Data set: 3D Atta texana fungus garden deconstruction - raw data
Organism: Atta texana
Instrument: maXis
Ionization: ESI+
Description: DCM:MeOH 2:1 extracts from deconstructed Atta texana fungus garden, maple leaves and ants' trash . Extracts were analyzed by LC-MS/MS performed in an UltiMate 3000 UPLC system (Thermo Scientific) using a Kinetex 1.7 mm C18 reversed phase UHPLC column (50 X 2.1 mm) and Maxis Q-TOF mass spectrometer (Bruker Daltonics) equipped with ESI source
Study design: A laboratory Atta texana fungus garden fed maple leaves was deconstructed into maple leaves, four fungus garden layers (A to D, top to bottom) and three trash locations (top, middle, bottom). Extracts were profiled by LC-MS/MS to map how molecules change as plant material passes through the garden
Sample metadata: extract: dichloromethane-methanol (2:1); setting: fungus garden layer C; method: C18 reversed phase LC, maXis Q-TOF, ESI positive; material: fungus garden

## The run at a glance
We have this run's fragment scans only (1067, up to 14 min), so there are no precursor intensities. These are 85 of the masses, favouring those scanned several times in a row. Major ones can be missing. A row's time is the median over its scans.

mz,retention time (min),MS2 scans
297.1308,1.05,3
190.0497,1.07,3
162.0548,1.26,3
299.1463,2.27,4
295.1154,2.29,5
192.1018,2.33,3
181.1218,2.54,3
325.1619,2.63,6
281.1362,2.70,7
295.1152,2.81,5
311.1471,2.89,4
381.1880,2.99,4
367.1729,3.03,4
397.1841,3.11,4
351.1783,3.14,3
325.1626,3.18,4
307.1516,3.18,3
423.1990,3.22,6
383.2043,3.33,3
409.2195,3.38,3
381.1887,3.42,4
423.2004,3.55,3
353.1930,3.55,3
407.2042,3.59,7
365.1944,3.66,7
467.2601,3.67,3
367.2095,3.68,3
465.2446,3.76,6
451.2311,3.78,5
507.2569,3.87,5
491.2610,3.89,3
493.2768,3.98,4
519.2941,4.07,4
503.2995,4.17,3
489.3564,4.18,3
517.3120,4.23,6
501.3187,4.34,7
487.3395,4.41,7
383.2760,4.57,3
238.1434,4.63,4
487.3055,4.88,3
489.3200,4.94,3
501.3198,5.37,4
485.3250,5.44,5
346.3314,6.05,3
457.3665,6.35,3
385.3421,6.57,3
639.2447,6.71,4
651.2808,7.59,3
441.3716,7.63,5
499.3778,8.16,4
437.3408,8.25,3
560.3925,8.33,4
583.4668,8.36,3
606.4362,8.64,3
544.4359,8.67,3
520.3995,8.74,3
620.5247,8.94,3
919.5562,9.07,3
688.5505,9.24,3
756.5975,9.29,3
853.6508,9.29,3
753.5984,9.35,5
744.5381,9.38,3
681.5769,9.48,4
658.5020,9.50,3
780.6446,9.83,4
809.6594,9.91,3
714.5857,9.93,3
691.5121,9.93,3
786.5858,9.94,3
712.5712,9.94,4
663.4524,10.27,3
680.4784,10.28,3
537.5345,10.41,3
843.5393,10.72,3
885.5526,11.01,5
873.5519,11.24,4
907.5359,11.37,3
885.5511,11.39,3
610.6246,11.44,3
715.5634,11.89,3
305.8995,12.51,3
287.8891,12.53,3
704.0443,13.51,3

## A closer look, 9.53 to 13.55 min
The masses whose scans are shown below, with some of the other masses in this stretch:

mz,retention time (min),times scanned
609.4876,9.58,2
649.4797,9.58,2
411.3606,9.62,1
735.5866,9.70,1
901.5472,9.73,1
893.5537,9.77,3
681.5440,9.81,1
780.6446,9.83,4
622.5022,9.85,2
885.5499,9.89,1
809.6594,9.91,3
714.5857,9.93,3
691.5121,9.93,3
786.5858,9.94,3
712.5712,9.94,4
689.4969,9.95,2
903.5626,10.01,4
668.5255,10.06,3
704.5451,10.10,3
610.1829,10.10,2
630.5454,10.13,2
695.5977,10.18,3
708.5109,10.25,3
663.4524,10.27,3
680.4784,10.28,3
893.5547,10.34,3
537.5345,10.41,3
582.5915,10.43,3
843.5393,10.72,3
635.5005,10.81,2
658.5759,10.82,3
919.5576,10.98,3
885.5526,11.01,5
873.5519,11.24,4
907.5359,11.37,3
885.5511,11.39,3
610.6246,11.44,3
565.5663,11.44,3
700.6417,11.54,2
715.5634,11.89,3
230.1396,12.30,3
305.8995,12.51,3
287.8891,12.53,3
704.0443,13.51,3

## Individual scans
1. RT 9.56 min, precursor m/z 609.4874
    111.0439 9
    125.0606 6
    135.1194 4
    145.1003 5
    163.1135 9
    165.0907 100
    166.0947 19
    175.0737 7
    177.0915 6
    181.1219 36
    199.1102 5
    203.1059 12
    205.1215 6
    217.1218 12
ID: Ion formula probably C40H65O4+.
Annotated peaks:
  217.1218 = C14H17O2+
  205.1215 = C13H17O2+
  203.1059 = C13H15O2+
  181.1219 = C11H17O2+
  177.0915 = C11H13O2+
  165.0907 = C10H13O2+
  145.1003 = C11H13+
  111.0439 = C6H7O2+

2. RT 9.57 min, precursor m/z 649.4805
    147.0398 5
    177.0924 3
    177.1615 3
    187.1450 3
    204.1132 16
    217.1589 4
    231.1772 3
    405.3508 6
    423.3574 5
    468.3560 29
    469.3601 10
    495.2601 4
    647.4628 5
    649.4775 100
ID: No formula scored well. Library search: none.

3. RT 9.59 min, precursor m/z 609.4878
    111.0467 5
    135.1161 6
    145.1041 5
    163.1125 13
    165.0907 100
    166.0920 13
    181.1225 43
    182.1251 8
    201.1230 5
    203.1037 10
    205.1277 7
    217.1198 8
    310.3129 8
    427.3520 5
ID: Ion formula probably C40H65O4+. A better scan would help confirm this.
Annotated peaks:
  181.1225 = C11H17O2+
  165.0907 = C10H13O2+
  163.1125 = C11H15O+
  135.1161 = C10H15+

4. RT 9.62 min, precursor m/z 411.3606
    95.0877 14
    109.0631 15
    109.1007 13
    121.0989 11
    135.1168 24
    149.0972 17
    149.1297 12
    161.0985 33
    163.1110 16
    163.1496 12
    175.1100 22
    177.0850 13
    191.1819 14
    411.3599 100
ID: Ion formula probably C29H47O+.

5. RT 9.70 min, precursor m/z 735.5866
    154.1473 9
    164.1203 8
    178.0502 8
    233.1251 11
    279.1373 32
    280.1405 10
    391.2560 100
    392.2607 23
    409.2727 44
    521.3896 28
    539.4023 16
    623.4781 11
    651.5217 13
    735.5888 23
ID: Ion formula probably C43H79N2O7+.
Annotated peaks:
  735.5888 = C43H79N2O7+ precursor
  623.4781 = C36H65NO7+•
  539.4023 = C30H55N2O6+
  279.1373 = C19H19O2+
  178.0502 = C9H8NO3+

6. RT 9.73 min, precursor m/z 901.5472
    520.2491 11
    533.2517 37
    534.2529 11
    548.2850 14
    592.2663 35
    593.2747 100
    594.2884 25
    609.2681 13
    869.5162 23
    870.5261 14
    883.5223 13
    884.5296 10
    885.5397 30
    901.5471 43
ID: Ion formula probably C55H73N4O7+. This ion alone may not settle the call.
Annotated peaks:
  901.5471 = C55H73N4O7+ precursor
  870.5261 = C54H70N4O6+•
  869.5162 = C54H69N4O6+ (loss of CH4O)
  609.2681 = C35H37N4O6+
  594.2884 = C40H38N2O3+•
  593.2747 = C35H37N4O5+
  592.2663 = C37H38NO6+
  548.2850 = C32H40N2O6+•
  520.2491 = C34H34NO4+

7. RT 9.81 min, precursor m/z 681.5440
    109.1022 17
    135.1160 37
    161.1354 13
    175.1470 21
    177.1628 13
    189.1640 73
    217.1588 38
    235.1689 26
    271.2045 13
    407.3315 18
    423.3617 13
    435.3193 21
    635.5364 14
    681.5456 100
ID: Ion formula C44H73O5+; adduct and structure open.
Annotated peaks:
  681.5456 = C44H73O5+ precursor
  635.5364 = C43H71O3+ (loss of CH2O2)
  423.3617 = C30H47O+
  407.3315 = C29H43O+
  271.2045 = C19H27O+
  235.1689 = C15H23O2+
  217.1588 = C15H21O+
  189.1640 = C14H21+
  177.1628 = C13H21+
  175.1470 = C13H19+
  135.1160 = C10H15+
Possible structures for C44H72O5 [M+H]+ (probability):
  0.15 C=C(C)C12CC(OC(=O)CCCCCCCCCCCCC)C3(CCC4(C)C(CCC5C6(C)CCC(O)C(C)(C)C6CCC54C)C13)C(=O)O2
  0.85 something else

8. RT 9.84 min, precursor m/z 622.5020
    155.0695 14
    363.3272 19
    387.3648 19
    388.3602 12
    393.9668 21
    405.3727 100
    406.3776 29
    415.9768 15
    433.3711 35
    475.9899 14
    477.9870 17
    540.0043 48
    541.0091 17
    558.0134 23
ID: Ion formula probably C37H68NO6+. A better scan would help confirm this.

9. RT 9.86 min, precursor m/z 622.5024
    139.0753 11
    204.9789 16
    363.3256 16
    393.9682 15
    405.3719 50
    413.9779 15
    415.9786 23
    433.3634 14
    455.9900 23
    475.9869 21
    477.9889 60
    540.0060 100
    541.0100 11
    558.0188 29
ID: Ion formula probably C37H68NO6+. A better scan would help confirm this.

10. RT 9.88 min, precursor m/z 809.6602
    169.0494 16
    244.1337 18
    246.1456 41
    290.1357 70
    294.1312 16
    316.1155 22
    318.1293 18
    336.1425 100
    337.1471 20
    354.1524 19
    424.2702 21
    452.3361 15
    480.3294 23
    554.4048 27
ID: No formula scored well. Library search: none.

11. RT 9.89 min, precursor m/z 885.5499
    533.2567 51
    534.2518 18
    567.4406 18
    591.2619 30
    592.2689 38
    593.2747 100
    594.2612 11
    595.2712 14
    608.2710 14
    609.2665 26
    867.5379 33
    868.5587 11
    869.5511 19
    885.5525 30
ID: Ion formula probably C55H73N4O6+. Class: Tetrapyrroles and derivatives.
Annotated peaks:
  885.5525 = C55H73N4O6+ precursor
  867.5379 = C55H71N4O5+ (loss of H2O)
  595.2712 = C40H37NO4+•
  594.2612 = C35H36N3O6+
  593.2747 = C35H37N4O5+
  592.2689 = C37H38NO6+
  591.2619 = C35H35N4O5+
  534.2518 = C34H34N2O4+•
  533.2567 = C33H33N4O3+
Possible structures for C55H72N4O6 [M+H]+ (probability):
  0.12 CCC1c2cc3[nH]c4c(c3C)C(=O)C(C(=O)OC)=c4c3nc(cc4[nH]c(cc(n2)C1C)c(=C(C)O)c4C)C(C)C3CCC(=O)OCC=C(C)CCCC(C)CCC=C(C)CCC=C(C)C
  0.09 CC=C1c2cc3[nH]c4c(c3C)C(=O)C(C(=O)OC)=c4c3nc(cc4[nH]c(cc(n2)C1C)c(=C(C)O)c4C)C(C)C3CCC(=O)OCC=C(C)CCCC(C)CCCC(C)CCC=C(C)C
  0.05 C=CC1=C(C)C2=NC1=CC1=NC(=CC3=NC4=C(C5=NC(=C2)C(C)C5CCC(=O)OCC=C(C)CCCC(C)CCC(O)C(C)CCCC(C)C)C(C(=O)OC)C(=O)C4=C3C)C(CC)=C1C
  0.05 CC=C1c2cc3[nH]c4c(c5nc(cc6[nH]c(cc(n2)C1C)c(C(C)=O)c6C)C(C)C5CCC(=O)OCC=C(C)CCCC(C)CCCC(C)CCC=C(C)C)C(C(=O)OC)=C(O)c4c3C
  0.69 something else

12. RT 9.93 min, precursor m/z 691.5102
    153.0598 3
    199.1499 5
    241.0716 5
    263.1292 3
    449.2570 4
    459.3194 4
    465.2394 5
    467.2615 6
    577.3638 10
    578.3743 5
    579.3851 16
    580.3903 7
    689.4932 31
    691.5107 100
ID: No formula scored well. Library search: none.

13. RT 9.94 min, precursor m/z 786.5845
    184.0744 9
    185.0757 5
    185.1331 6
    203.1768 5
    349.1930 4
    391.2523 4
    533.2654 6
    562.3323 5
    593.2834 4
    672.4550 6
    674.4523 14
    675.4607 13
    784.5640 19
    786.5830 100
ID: No formula scored well. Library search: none.

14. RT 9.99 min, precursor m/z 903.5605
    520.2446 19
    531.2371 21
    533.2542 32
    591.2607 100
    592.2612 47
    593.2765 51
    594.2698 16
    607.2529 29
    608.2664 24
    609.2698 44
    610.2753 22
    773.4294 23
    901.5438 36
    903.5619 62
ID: Ion C55H75N4O7+, likely [M+H]+ of C55H74N4O7; structure open.
Annotated peaks:
  903.5619 = C55H75N4O7+ precursor
  773.4294 = C47H57N4O6+
  609.2698 = C35H37N4O6+
  608.2664 = C37H38NO7+
  607.2529 = C35H35N4O6+
  594.2698 = C36H38N2O6+•
  593.2765 = C35H37N4O5+
  591.2607 = C35H35N4O5+
  520.2446 = C29H34N3O6+

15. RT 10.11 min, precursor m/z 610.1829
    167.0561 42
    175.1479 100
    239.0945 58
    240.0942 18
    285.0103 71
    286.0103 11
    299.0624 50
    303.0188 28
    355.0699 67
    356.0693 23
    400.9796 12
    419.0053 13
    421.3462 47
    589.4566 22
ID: Likely siloxane background ion. A better scan would help confirm this.

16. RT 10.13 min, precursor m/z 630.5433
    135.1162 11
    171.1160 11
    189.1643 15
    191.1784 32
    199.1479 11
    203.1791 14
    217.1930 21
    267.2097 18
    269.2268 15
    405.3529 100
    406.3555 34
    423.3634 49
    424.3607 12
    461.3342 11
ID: Ion C40H72NO4+, likely [M+NH4]+ of C40H68O4; structure open. Much of the strong signal is not assigned to this ion.

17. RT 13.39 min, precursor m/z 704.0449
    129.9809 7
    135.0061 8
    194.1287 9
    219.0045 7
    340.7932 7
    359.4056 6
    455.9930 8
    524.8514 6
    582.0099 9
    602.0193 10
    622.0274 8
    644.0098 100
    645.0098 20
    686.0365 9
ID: C17H21F3N5O20S+ fits the precursor's mass; [M+H]+ of C17H20F3N5O20S. Structure not assigned.
Annotated peaks:
  686.0365 = C17H19F3N5O19S+ (loss of H2O)
  645.0098 = C15H16F3N4O19S+ (loss of C2H5NO)

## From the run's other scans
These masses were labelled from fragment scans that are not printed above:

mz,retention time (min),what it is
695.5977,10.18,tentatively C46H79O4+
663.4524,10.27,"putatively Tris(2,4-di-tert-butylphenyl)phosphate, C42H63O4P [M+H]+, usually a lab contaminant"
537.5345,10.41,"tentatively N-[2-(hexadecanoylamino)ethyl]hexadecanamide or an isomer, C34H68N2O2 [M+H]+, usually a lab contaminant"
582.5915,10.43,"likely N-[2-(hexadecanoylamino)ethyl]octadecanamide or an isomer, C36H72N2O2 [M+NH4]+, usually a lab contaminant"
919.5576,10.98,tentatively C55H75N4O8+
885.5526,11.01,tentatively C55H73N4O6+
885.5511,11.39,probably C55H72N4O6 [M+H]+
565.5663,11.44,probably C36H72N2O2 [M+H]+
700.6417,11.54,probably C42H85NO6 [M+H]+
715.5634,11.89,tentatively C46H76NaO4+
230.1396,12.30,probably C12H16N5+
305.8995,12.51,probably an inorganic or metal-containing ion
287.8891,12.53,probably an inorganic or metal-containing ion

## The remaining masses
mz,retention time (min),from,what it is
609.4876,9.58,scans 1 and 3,tentatively C40H65O4+
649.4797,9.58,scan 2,unlabelled
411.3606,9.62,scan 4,tentatively C29H47O+
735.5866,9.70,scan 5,tentatively C43H79N2O7+
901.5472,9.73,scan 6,tentatively C55H73N4O7+
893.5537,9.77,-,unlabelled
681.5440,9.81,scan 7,C44H73O5+
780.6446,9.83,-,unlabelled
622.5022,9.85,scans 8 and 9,tentatively C37H68NO6+
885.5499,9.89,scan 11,tentatively C55H73N4O6+
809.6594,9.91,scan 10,unlabelled
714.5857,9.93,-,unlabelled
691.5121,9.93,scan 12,unlabelled
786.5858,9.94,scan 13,unlabelled
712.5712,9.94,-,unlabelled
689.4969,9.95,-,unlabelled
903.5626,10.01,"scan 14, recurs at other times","probably C55H74N4O7 [M+H]+ (perhaps background, or a peak's tail)"
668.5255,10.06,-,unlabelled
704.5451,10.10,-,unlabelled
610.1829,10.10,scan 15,probably a siloxane background ion
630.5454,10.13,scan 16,probably C40H68O4 [M+NH4]+ (the spectrum may be mixed)
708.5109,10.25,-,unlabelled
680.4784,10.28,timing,"probably [M+NH4]+ of the molecule that gives 663.4524 (putatively Tris(2,4-di-tert-butylphenyl)phosphate), usually a lab contaminant"
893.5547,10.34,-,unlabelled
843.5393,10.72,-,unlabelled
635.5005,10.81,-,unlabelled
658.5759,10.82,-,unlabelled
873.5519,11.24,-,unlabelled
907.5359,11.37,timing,probably [M+Na]+ of the molecule that gives 885.5511 (C55H72N4O6)
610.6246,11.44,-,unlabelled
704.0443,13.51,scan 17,probably C17H20F3N5O20S [M+H]+

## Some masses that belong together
- At 10.27 min, 2 masses probably come from one molecule, putatively Tris(2,4-di-tert-butylphenyl)phosphate (C42H63O4P), usually a lab contaminant: 663.4524 [M+H]+ and 680.4784 [M+NH4]+.
- At 11.39 min, 2 masses probably come from one molecule, C55H72N4O6: 885.5511 [M+H]+ and 907.5359 [M+Na]+.